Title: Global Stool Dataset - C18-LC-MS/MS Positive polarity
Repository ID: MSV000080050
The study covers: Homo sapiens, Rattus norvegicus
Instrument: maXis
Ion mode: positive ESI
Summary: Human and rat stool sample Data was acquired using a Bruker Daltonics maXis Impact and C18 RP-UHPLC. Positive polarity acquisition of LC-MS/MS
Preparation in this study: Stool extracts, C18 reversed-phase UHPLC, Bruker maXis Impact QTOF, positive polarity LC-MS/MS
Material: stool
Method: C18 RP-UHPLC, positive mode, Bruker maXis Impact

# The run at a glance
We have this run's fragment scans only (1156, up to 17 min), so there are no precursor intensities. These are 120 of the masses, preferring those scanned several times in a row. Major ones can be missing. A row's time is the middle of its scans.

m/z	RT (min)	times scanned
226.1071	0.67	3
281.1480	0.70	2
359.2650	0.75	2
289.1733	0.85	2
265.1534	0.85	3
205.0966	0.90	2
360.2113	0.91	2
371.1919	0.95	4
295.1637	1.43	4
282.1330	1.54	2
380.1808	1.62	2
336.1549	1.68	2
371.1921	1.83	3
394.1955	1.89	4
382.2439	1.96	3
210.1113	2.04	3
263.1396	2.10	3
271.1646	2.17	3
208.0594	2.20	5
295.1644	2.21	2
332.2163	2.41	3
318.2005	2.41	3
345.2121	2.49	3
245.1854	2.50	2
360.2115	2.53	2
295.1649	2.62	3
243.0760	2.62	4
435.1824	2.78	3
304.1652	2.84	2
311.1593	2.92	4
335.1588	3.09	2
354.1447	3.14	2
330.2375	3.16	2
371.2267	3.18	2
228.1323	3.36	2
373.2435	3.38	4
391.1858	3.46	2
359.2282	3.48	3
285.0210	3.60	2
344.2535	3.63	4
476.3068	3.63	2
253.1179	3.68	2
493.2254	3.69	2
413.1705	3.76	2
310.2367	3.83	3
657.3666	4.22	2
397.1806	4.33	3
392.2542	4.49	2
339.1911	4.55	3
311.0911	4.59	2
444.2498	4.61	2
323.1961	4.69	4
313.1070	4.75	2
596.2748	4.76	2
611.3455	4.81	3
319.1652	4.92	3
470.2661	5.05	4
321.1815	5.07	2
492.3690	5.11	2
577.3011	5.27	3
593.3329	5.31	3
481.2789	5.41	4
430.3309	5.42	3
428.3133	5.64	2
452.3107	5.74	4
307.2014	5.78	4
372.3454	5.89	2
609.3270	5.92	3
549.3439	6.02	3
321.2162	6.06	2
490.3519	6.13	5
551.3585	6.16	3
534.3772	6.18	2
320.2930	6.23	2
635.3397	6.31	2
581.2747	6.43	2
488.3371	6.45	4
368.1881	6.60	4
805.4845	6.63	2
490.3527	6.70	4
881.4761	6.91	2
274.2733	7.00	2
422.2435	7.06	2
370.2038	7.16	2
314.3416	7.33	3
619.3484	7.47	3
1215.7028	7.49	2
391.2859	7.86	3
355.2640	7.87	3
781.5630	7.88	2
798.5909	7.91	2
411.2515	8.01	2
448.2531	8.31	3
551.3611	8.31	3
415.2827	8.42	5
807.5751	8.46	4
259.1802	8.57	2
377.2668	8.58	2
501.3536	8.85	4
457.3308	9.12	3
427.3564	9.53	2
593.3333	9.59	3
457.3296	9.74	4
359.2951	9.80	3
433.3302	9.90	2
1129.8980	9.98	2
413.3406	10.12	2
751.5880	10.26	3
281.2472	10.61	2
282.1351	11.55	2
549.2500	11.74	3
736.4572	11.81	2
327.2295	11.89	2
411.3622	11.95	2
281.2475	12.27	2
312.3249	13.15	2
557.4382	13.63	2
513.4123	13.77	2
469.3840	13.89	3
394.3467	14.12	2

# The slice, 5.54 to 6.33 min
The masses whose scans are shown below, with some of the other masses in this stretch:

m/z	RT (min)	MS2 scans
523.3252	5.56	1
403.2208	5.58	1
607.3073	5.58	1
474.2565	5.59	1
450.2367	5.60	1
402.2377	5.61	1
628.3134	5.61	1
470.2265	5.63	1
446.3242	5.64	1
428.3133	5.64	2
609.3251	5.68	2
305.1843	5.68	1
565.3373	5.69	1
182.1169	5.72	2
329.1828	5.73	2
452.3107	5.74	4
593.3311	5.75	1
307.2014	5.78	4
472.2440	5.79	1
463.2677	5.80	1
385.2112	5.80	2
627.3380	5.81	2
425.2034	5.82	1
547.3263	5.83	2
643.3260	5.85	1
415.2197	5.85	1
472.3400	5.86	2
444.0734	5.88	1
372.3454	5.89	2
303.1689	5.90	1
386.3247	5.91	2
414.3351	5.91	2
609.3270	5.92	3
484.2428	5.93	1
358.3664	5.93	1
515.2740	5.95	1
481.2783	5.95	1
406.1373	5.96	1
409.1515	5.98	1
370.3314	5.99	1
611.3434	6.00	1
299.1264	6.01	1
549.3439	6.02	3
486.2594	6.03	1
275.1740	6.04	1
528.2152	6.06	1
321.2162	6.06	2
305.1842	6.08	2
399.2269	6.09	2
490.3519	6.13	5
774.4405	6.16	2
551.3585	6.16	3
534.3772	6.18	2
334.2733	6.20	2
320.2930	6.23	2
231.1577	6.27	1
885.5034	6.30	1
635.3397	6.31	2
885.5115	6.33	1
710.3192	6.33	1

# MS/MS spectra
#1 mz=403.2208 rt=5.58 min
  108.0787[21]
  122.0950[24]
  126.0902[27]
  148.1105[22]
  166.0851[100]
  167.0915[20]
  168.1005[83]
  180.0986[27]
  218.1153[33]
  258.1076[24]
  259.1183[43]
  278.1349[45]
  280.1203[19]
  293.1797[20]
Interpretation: Formula: undetermined. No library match.

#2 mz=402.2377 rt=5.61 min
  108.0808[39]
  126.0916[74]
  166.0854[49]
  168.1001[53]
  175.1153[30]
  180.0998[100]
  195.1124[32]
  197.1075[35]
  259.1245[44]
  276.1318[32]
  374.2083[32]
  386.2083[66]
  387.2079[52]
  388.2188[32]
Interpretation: Small ions: 126.0916 C7H12NO+, 108.0808 C7H10N+. Formula: undetermined. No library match.

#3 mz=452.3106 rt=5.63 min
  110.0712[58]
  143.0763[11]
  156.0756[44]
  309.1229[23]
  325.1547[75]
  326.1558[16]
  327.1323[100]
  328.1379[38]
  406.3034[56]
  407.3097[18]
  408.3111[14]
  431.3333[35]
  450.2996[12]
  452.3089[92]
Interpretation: The ion is C24H42N3O5+. A better scan would help confirm this. Some main peaks are unassigned, so the spectrum may be mixed.

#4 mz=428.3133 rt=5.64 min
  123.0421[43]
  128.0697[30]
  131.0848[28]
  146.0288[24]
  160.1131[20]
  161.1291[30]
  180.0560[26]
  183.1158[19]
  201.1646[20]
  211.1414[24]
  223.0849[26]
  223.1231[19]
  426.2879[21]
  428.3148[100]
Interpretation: Tentative composition C27H42NO3+. This ion alone may not settle the call. Some main peaks are unassigned, so the spectrum may be mixed.

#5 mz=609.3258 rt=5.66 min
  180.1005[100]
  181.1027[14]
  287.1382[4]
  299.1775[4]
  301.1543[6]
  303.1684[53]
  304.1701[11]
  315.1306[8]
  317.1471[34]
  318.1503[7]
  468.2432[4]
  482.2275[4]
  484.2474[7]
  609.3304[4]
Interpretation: Likely formula C33H44N4O7 ([M+H]+, ion C33H45N4O7+). Estimated probability 0.83.
Peak assignments: m/z 609.3304 C33H45N4O7+ (precursor); m/z 484.2474 C31H34NO4+; m/z 303.1684 C17H23N2O3+; m/z 301.1543 C17H21N2O3+; m/z 299.1775 C23H23+; m/z 287.1382 C16H19N2O3+; m/z 180.1005 C10H14NO2+

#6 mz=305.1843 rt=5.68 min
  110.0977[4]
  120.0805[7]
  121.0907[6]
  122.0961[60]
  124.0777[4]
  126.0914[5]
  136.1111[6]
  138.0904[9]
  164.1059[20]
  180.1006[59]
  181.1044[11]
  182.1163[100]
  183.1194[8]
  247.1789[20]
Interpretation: Small ions: 122.0961 C8H12N+, 120.0805 C8H10N+. Ranked ion formulas (unconfirmed): C17H25N2O3+, score 0.14. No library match.

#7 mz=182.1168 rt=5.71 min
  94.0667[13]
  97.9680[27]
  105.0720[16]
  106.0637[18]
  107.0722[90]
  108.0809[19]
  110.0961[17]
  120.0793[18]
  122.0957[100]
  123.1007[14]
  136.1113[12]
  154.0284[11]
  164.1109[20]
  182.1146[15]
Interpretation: Likely formula C10H15NO2 ([M+H]+, ion C10H16NO2+). Estimated probability 0.83.
Peak assignments: m/z 136.1113 C9H14N+ (CH2O2 lost); m/z 122.0957 C8H12N+ (C2H4O2 lost); m/z 120.0793 C8H10N+ (C2H6O2 lost); m/z 110.0961 C7H12N+ (C3H4O2 lost); m/z 108.0809 C7H10N+ (C3H6O2 lost); m/z 106.0637 C7H8N+ (C3H8O2 lost)

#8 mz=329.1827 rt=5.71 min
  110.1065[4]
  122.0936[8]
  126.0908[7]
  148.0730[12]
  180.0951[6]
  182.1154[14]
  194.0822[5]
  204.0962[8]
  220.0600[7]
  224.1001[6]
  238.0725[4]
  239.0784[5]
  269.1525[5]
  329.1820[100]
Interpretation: Formula: undetermined. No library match.

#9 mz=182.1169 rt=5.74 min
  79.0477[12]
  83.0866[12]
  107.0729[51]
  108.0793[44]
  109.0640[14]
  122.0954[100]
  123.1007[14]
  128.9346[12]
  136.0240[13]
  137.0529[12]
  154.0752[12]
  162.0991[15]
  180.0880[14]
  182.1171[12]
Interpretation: The ion is C10H16NO2+. Estimated probability 0.98.
Peak assignments: m/z 182.1171 C10H16NO2+ (precursor); m/z 122.0954 C8H12N+ (C2H4O2 lost); m/z 109.0640 C7H9O+ (C3H7NO lost); m/z 108.0793 C7H10N+ (C3H6O2 lost)

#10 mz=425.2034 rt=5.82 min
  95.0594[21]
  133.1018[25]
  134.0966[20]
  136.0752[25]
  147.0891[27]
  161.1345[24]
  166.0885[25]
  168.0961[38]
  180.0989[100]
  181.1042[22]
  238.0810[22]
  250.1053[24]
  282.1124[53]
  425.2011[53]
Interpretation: Small ions: 134.0966 C9H12N+, 133.1018 C10H13+. Formula: undetermined. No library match.

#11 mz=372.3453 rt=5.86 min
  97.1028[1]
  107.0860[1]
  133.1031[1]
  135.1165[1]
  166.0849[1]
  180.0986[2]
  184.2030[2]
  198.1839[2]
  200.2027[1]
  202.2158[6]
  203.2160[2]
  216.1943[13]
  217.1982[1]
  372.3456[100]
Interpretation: Tentative composition C22H46NO3+. This spectrum alone may not be enough to confirm it. Estimated probability 0.57.
Peak assignments: m/z 372.3456 C22H46NO3+ (precursor); m/z 216.1943 C12H26NO2+; m/z 202.2158 C12H28NO+; m/z 198.1839 C12H24NO+; m/z 135.1165 C10H15+; m/z 107.0860 C8H11+

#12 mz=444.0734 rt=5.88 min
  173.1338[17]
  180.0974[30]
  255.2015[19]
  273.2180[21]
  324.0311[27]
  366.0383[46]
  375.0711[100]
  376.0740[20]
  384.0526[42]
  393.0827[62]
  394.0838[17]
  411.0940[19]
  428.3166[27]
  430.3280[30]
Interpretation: Losses from the precursor: C2H4O2 to 384.0526. Ranked ion formulas (unconfirmed): C13H22N3O10S2+, score 0.08. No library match.

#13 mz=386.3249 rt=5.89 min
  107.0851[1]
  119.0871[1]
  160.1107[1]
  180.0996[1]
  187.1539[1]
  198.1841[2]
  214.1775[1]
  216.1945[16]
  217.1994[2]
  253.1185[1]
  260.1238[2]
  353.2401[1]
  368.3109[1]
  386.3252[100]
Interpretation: Tentative composition C22H44NO4+. Estimated probability 0.57.
Peak assignments: m/z 386.3252 C22H44NO4+ (precursor); m/z 216.1945 C12H26NO2+; m/z 198.1841 C12H24NO+; m/z 160.1107 C11H14N+; m/z 107.0851 C8H11+

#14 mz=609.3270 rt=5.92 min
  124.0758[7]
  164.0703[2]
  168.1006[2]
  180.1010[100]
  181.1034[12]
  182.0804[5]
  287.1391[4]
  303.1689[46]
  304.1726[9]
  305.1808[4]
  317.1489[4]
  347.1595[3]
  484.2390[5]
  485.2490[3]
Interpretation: Likely formula C33H44N4O7 ([M+H]+, ion C33H45N4O7+). Estimated probability 0.85. Class: Tetrapyrroles and derivatives.
Peak assignments: m/z 484.2390 C26H34N3O6+; m/z 317.1489 C17H21N2O4+; m/z 303.1689 C17H23N2O3+; m/z 182.0804 C9H12NO3+; m/z 180.1010 C10H14NO2+; m/z 124.0758 C7H10NO+

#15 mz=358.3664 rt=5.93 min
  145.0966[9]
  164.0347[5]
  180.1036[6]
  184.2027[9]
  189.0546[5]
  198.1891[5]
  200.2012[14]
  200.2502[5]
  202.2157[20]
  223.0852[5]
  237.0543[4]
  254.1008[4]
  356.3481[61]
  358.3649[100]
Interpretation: Tentative composition C22H48NO2+.

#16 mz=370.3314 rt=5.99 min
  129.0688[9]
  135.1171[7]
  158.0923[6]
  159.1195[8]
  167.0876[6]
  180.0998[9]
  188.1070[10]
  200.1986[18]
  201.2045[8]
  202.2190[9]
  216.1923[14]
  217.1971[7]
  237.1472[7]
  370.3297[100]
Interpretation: Tentative composition C22H44NO3+.

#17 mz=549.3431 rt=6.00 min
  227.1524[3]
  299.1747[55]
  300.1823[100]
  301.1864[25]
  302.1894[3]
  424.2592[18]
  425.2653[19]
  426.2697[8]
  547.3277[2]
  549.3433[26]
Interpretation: Likely formula C32H44N4O4 ([M+H]+, ion C32H45N4O4+). A better scan would help confirm this. Estimated probability 0.85.
Peak assignments: m/z 549.3433 C32H45N4O4+ (precursor); m/z 425.2653 C27H37O4+; m/z 299.1747 C18H23N2O2+

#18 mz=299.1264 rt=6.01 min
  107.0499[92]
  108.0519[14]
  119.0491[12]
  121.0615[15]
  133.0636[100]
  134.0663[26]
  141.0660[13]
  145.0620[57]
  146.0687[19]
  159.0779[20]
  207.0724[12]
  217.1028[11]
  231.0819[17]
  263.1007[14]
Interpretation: The ion is C18H19O4+.

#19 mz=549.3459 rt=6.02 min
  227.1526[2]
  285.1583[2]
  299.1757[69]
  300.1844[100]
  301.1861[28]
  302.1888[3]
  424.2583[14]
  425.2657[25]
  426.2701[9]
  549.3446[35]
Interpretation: Likely formula C32H44N4O4 ([M+H]+, ion C32H45N4O4+). A better scan would help confirm this. Estimated probability 0.77.
Peak assignments: m/z 549.3446 C32H45N4O4+ (precursor); m/z 425.2657 C27H37O4+; m/z 424.2583 C25H34N3O3+; m/z 299.1757 C18H23N2O2+

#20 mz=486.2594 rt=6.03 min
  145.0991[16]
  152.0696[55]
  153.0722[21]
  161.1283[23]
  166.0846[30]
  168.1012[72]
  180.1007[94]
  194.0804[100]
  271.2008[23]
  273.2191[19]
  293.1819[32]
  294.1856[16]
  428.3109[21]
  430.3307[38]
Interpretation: Ranked ion formulas (unconfirmed): C26H36N3O6+, score 0.11. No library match.

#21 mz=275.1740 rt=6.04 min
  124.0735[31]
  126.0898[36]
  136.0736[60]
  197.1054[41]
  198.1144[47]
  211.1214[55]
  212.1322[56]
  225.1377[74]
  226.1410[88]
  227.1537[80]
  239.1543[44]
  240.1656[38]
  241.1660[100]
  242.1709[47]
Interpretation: Probably not a sample metabolite as such: calcium adduct ion, CaC13H28N2Na+. Estimated probability 0.65.

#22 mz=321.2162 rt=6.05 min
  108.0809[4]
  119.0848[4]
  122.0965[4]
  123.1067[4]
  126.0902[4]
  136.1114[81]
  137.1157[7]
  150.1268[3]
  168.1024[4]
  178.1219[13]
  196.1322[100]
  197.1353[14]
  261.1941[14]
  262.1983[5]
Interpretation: Tentative composition C18H29N2O3+. Estimated probability 0.81.
Peak assignments: m/z 261.1941 C16H25N2O+ (C2H4O2 lost); m/z 196.1322 C11H18NO2+; m/z 178.1219 C11H16NO+; m/z 136.1114 C9H14N+; m/z 126.0902 C7H12NO+; m/z 119.0848 C9H11+

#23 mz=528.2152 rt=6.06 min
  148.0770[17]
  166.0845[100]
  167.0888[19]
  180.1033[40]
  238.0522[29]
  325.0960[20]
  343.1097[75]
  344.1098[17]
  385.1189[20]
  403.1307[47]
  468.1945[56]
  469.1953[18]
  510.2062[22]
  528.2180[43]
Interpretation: Losses from the precursor: H2O to 510.2062, C2H4O2 to 468.1945. Formula: undetermined. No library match.

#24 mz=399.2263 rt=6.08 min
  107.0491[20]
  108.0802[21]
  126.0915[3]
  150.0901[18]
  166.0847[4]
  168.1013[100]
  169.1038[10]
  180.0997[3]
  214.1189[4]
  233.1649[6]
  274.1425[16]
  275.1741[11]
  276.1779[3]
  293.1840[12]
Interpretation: Likely formula C23H30N2O4 ([M+H]+, ion C23H31N2O4+). Estimated probability 0.85.
Peak assignments: m/z 293.1840 C16H25N2O3+; m/z 275.1741 C16H23N2O2+; m/z 274.1425 C16H20NO3+; m/z 233.1649 C14H21N2O+; m/z 168.1013 C9H14NO2+; m/z 166.0847 C9H12NO2+; m/z 150.0901 C9H12NO+; m/z 108.0802 C7H10N+; m/z 107.0491 C7H7O+

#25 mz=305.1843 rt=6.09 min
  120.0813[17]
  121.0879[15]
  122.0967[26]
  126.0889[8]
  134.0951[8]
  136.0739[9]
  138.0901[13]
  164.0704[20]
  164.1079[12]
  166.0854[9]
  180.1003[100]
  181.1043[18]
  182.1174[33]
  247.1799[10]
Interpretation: Small ions: 122.0967 C8H12N+, 120.0813 C8H10N+. Commonly read as 120.0813 (phenylalanine immonium), though other structures fit. Ranked ion formulas (unconfirmed): C17H25N2O3+, score 0.13. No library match.

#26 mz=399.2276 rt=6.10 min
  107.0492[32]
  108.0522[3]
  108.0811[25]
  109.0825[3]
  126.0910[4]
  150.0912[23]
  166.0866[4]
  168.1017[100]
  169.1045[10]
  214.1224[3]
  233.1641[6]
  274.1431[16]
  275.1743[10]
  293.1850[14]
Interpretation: Likely formula C23H30N2O4 ([M+H]+, ion C23H31N2O4+). Estimated probability 0.85.
Peak assignments: m/z 293.1850 C16H25N2O3+; m/z 275.1743 C16H23N2O2+; m/z 274.1431 C16H20NO3+; m/z 233.1641 C14H21N2O+; m/z 168.1017 C9H14NO2+; m/z 150.0912 C9H12NO+; m/z 108.0811 C7H10N+; m/z 107.0492 C7H7O+

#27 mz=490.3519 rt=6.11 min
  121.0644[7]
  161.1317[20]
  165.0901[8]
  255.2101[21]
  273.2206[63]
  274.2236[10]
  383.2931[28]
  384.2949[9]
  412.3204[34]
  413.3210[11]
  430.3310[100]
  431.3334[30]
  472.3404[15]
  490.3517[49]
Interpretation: Likely formula C29H47NO5 ([M+H]+, ion C29H48NO5+). Estimated probability 0.94.
Peak assignments: m/z 490.3517 C29H48NO5+ (precursor); m/z 472.3404 C29H46NO4+ (H2O lost); m/z 430.3310 C27H44NO3+ (C2H4O2 lost); m/z 412.3204 C27H42NO2+ (C2H6O3 lost); m/z 383.2931 C26H39O2+; m/z 273.2206 C19H29O+; m/z 255.2101 C19H27+; m/z 165.0901 C10H13O2+; m/z 161.1317 C12H17+; m/z 121.0644 C8H9O+
Candidates for C29H47NO5 [M+H]+, with the chance of each: CC(=O)OC1CC(CO)CNC12OC1CC3C4CCC5CC(O)CCC5(C)C4CCC3(C)C1C2C (in silico) (15%); CC(=O)OC1CCC2(C)C(CCC3C2CCC2(C)C3CC3OC4(NCC(CO)CC4O)C(C)C32)C1 (in silico) (3%); something else (82%)

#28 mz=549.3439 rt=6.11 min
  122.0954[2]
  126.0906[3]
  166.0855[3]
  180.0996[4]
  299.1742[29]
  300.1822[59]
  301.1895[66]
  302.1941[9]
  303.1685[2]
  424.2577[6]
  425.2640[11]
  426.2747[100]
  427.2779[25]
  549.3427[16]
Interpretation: Likely formula C32H44N4O4 ([M+H]+, ion C32H45N4O4+). Estimated probability 0.95.
Peak assignments: m/z 549.3427 C32H45N4O4+ (precursor); m/z 425.2640 C27H37O4+; m/z 424.2577 C25H34N3O3+; m/z 301.1895 C18H25N2O2+; m/z 299.1742 C18H23N2O2+

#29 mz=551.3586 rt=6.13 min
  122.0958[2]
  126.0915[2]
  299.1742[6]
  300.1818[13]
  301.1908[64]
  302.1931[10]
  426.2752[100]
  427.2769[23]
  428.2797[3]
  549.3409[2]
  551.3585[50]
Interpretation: Tentative composition C32H47N4O4+. Estimated probability 0.50.
Peak assignments: m/z 551.3585 C32H47N4O4+ (precursor); m/z 301.1908 C18H25N2O2+; m/z 299.1742 C18H23N2O2+

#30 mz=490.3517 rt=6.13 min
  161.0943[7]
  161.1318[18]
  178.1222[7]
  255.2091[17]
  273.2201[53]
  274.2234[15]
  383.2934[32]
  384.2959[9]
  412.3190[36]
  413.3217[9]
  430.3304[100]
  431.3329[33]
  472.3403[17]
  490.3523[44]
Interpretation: Likely formula C29H47NO5 ([M+H]+, ion C29H48NO5+). Estimated probability 0.94. Class: Steroids and steroid derivatives.
Peak assignments: m/z 490.3523 C29H48NO5+ (precursor); m/z 472.3403 C29H46NO4+ (H2O lost); m/z 430.3304 C27H44NO3+ (C2H4O2 lost); m/z 412.3190 C27H42NO2+ (C2H6O3 lost); m/z 383.2934 C26H39O2+; m/z 273.2201 C19H29O+; m/z 255.2091 C19H27+; m/z 178.1222 C11H16NO+; m/z 161.1318 C12H17+; m/z 161.0943 C11H13O+
Candidates for C29H47NO5 [M+H]+, with the chance of each: CC(=O)OC1CC(CO)CNC12OC1CC3C4CCC5CC(O)CCC5(C)C4CCC3(C)C1C2C (in silico) (15%); CC(=O)OC1CCC2(C)C(CCC3C2CCC2(C)C3CC3OC4(NCC(CO)CC4O)C(C)C32)C1 (in silico) (3%); something else (82%)

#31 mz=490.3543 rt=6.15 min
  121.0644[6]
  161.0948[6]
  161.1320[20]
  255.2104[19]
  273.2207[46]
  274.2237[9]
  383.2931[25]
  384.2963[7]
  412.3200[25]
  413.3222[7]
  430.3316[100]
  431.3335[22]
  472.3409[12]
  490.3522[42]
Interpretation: Likely formula C29H47NO5 ([M+H]+, ion C29H48NO5+). Estimated probability 0.94. Class: Steroids and steroid derivatives.
Peak assignments: m/z 490.3522 C29H48NO5+ (precursor); m/z 472.3409 C29H46NO4+ (H2O lost); m/z 430.3316 C27H44NO3+ (C2H4O2 lost); m/z 412.3200 C27H42NO2+ (C2H6O3 lost); m/z 383.2931 C26H39O2+; m/z 273.2207 C19H29O+; m/z 255.2104 C19H27+; m/z 161.1320 C12H17+; m/z 161.0948 C11H13O+; m/z 121.0644 C8H9O+
Candidates for C29H47NO5 [M+H]+, with the chance of each: CC(=O)OC1CC(CO)CNC12OC1CC3C4CCC5CC(O)CCC5(C)C4CCC3(C)C1C2C (in silico) (15%); CC(=O)OC1CCC2(C)C(CCC3C2CCC2(C)C3CC3OC4(NCC(CO)CC4O)C(C)C32)C1 (in silico) (3%); something else (82%)

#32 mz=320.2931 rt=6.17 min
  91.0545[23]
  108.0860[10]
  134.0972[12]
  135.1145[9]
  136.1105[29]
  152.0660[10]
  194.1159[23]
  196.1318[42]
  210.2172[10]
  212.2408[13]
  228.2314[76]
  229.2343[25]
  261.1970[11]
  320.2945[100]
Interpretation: Likely formula C21H38NO ([M]+, ion C21H38NO+).

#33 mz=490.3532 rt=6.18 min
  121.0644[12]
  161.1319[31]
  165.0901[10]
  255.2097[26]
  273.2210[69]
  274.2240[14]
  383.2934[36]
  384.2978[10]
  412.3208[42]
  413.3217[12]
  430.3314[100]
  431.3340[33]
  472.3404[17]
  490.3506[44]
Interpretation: Likely formula C29H47NO5 ([M+H]+, ion C29H48NO5+). Estimated probability 0.94.
Peak assignments: m/z 490.3506 C29H48NO5+ (precursor); m/z 472.3404 C29H46NO4+ (H2O lost); m/z 430.3314 C27H44NO3+ (C2H4O2 lost); m/z 412.3208 C27H42NO2+ (C2H6O3 lost); m/z 383.2934 C26H39O2+; m/z 273.2210 C19H29O+; m/z 255.2097 C19H27+; m/z 165.0901 C10H13O2+; m/z 161.1319 C12H17+; m/z 121.0644 C8H9O+
Candidates for C29H47NO5 [M+H]+, with the chance of each: CC(=O)OC1CC(CO)CNC12OC1CC3C4CCC5CC(O)CCC5(C)C4CCC3(C)C1C2C (in silico) (15%); CC(=O)OC1CCC2(C)C(CCC3C2CCC2(C)C3CC3OC4(NCC(CO)CC4O)C(C)C32)C1 (in silico) (3%); something else (82%)

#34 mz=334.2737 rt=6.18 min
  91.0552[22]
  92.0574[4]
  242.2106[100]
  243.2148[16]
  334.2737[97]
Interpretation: Ranked ion formulas (unconfirmed): C21H36NO2+, score 0.77. Top candidate: [M+H]+ of C21H35NO2. Under C21H36NO2+: assigned ions: 242.2106 C14H28NO2+, 91.0552 C7H7+. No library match.

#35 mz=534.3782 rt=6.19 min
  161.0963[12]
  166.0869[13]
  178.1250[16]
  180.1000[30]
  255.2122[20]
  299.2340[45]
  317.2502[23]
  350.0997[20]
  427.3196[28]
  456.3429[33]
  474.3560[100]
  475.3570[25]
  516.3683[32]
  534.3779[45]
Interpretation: Tentative composition C31H52NO6+. Estimated probability 0.86.
Peak assignments: m/z 534.3779 C31H52NO6+ (precursor); m/z 516.3683 C31H50NO5+ (H2O lost); m/z 474.3560 C29H48NO4+ (C2H4O2 lost); m/z 427.3196 C28H43O3+; m/z 299.2340 C21H31O+; m/z 180.1000 C10H14NO2+; m/z 166.0869 C9H12NO2+; m/z 161.0963 C11H13O+

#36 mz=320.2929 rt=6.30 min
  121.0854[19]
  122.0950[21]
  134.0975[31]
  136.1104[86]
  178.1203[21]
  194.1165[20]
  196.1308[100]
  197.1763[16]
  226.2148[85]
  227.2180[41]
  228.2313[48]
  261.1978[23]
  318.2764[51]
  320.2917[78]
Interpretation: Tentative composition C21H38NO+. A better scan would help confirm this. Some main peaks are unassigned, so the spectrum may be mixed.

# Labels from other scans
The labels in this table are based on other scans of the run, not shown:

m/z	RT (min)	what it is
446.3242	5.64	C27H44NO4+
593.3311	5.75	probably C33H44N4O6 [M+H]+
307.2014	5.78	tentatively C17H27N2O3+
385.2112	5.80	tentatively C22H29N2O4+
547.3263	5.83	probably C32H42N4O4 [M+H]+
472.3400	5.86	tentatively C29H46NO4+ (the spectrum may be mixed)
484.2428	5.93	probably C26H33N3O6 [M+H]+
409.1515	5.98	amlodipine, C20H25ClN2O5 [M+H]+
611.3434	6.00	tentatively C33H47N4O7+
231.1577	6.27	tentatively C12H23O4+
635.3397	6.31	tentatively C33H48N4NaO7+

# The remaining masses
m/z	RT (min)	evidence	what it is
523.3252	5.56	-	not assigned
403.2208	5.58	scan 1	not assigned
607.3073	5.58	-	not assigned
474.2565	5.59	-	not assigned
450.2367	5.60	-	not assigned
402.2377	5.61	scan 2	not assigned
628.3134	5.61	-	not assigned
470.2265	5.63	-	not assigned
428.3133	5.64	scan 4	tentatively C27H42NO3+ (the spectrum may be mixed)
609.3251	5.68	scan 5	probably C33H44N4O7 [M+H]+
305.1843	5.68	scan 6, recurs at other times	not assigned (perhaps background, or a peak's tail)
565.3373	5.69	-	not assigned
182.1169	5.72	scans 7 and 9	probably C10H15NO2 [M+H]+
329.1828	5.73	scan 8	not assigned
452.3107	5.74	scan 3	probably C24H42N3O5+ (the spectrum may be mixed)
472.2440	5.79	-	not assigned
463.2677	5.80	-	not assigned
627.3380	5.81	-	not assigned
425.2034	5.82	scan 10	not assigned
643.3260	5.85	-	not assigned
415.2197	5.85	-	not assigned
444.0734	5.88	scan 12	not assigned
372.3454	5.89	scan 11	tentatively C22H46NO3+
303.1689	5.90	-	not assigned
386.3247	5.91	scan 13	tentatively C22H44NO4+
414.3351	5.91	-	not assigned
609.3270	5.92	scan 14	probably C33H44N4O7 [M+H]+
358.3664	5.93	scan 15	tentatively C22H48NO2+
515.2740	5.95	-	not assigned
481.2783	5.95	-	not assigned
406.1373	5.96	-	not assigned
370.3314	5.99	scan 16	tentatively C22H44NO3+
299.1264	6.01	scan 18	probably C18H19O4+
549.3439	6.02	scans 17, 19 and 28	probably C32H44N4O4 [M+H]+
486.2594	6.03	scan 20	not assigned
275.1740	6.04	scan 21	probably a calcium adduct ion
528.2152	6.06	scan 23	not assigned
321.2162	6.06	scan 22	tentatively C18H29N2O3+
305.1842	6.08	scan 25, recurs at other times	not assigned (perhaps background, or a peak's tail)
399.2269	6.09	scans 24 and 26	probably C23H30N2O4 [M+H]+
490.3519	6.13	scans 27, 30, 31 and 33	probably C29H47NO5 [M+H]+
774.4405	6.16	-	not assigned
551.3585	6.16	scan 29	tentatively C32H47N4O4+
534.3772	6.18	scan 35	tentatively C31H52NO6+
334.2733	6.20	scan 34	not assigned
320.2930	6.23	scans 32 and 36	probably C21H38NO [M]+
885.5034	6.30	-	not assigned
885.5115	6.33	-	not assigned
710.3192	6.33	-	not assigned